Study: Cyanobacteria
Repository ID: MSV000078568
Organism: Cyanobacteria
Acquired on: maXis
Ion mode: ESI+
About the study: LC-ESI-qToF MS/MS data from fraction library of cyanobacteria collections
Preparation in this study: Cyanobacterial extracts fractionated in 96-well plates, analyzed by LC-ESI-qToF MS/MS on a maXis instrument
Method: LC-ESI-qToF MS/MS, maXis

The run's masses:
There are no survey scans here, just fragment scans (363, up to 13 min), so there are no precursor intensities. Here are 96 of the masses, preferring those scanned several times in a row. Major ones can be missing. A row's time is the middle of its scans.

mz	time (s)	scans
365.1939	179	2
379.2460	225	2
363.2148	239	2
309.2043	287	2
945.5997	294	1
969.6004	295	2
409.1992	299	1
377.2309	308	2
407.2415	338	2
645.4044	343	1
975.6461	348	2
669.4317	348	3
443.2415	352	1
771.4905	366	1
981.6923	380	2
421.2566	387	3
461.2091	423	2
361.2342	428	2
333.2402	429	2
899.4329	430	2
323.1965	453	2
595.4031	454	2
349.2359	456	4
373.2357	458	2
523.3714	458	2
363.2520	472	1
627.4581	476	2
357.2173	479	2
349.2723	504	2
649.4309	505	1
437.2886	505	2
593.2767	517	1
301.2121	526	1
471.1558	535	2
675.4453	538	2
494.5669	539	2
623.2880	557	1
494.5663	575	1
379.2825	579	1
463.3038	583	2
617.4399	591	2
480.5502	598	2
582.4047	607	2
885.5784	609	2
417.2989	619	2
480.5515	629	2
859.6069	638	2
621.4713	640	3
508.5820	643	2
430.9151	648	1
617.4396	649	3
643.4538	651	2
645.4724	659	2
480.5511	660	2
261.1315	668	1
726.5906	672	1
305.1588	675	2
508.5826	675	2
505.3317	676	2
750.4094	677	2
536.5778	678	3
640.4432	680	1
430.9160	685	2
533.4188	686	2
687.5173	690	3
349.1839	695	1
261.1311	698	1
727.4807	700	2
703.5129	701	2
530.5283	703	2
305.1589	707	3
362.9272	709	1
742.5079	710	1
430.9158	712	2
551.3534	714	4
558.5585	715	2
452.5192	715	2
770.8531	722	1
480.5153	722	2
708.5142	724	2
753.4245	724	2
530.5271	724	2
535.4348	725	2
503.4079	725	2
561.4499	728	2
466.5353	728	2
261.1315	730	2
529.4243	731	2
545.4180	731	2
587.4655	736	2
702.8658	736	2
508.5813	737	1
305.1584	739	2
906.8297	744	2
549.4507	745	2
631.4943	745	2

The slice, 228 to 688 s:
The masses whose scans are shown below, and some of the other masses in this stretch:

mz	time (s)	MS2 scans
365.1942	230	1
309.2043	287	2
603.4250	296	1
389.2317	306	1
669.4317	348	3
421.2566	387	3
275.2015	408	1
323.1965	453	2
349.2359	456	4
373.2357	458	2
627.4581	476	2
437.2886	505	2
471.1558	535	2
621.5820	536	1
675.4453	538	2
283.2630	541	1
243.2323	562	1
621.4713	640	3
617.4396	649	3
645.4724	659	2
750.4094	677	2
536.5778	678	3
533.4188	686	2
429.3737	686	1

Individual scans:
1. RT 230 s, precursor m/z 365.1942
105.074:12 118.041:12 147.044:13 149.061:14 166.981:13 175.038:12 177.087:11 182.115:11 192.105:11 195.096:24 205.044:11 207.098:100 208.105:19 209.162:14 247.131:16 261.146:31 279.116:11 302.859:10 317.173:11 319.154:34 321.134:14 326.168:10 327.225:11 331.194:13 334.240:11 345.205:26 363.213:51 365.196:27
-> Likely formula C18H30O6 ([M+Na]+, ion C18H30NaO6+). A better scan would help confirm this. Estimated probability 0.89.
Peak assignments: 147.044 C9H7O2+ | 149.061 C9H9O2+ | 177.087 C9H14NaO2+ | 207.098 C10H16NaO3+ | 317.173 C17H26NaO4+ (CH4O2 lost) | 319.154 C16H24NaO5+ (C2H6O lost) | 321.134 C15H22NaO6+ (C3H8 lost) | 365.196 C18H30NaO6+ precursor

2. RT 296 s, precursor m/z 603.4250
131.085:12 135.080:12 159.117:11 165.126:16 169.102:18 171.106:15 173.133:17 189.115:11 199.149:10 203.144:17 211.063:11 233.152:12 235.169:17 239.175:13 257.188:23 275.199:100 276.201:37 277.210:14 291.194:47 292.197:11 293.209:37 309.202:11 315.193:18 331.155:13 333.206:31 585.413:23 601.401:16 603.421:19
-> Best ion formula, uncertain: C36H59O7+. Estimated probability 0.69.
Peak assignments: 131.085 C10H11+ | 135.080 C9H11O+ | 159.117 C12H15+ | 165.126 C11H17O+ | 169.102 C13H13+ | 173.133 C13H17+ | 199.149 C15H19+ | 203.144 C14H19O+ | 233.152 C15H21O2+ | 235.169 C15H23O2+ | 257.188 C18H25O+ | 275.199 C18H27O2+ | 291.194 C18H27O3+ | 293.209 C18H29O3+ | 315.193 C20H27O3+ | 331.155 C19H23O5+ | 333.206 C20H29O4+ | 585.413 C36H57O6+ (H2O lost) | 603.421 C36H59O7+ precursor

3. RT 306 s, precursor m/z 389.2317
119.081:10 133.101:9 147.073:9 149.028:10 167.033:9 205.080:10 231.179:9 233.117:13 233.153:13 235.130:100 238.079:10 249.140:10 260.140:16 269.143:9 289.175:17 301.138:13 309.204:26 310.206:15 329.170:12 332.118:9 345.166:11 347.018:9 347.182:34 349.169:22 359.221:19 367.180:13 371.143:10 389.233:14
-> Best ion formula, uncertain: C21H34NaO5+. Another ion of the same compound would help confirm this. Estimated probability 0.59.
Peak assignments: 133.101 C10H13+ | 289.175 C16H26NaO3+ | 301.138 C16H22NaO4+ (C5H12O lost) | 329.170 C18H26NaO4+ (C3H8O lost) | 345.166 C18H26NaO5+ (C3H8 lost) | 347.182 C18H28NaO5+ (C3H6 lost) | 359.221 C20H32NaO4+ (CH2O lost) | 389.233 C21H34NaO5+ precursor

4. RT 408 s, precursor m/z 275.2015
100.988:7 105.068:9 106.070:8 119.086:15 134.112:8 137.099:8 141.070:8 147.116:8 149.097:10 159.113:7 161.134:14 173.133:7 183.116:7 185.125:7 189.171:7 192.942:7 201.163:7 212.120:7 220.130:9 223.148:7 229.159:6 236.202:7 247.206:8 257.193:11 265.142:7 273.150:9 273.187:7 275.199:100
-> Best ion formula, uncertain: C18H27O2+.

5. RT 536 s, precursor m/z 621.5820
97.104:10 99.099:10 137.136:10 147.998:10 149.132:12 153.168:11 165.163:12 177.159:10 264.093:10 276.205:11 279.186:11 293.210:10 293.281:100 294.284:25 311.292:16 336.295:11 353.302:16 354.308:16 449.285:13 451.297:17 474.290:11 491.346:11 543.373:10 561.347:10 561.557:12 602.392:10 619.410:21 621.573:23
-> Best ion formula, uncertain: C40H77O4+.

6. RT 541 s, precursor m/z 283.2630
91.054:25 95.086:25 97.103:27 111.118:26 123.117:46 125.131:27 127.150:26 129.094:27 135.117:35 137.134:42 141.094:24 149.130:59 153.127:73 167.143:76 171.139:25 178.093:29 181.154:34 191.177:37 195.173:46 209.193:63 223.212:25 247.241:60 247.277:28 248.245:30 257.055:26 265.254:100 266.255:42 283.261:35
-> Ion formula C18H35O2+; adduct and structure open.

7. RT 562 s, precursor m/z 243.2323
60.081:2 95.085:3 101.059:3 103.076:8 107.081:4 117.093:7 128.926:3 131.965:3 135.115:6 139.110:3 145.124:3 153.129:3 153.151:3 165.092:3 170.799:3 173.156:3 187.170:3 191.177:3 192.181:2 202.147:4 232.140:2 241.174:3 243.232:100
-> Likely formula C15H30O2 ([M+H]+, ion C15H31O2+).

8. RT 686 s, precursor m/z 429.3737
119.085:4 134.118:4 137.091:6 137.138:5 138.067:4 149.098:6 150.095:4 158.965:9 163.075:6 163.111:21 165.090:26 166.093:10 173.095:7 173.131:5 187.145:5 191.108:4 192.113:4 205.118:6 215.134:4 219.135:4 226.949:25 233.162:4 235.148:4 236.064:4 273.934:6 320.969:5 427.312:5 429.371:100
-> Best ion formula, uncertain: C29H49O2+.

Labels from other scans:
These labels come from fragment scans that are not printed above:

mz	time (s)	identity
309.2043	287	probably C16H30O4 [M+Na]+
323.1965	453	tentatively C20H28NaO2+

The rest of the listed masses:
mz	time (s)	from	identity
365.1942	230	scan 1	probably C18H30O6 [M+Na]+
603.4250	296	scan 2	tentatively C36H59O7+
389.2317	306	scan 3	tentatively C21H34NaO5+
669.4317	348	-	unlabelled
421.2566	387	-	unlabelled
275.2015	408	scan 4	tentatively C18H27O2+
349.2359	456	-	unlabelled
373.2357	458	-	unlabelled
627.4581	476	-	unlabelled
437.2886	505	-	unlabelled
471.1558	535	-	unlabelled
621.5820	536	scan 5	tentatively C40H77O4+
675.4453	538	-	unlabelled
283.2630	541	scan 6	probably C18H35O2+
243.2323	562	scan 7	probably C15H30O2 [M+H]+
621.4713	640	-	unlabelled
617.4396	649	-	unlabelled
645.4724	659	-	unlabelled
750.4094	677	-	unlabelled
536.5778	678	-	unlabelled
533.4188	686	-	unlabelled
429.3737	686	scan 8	tentatively C29H49O2+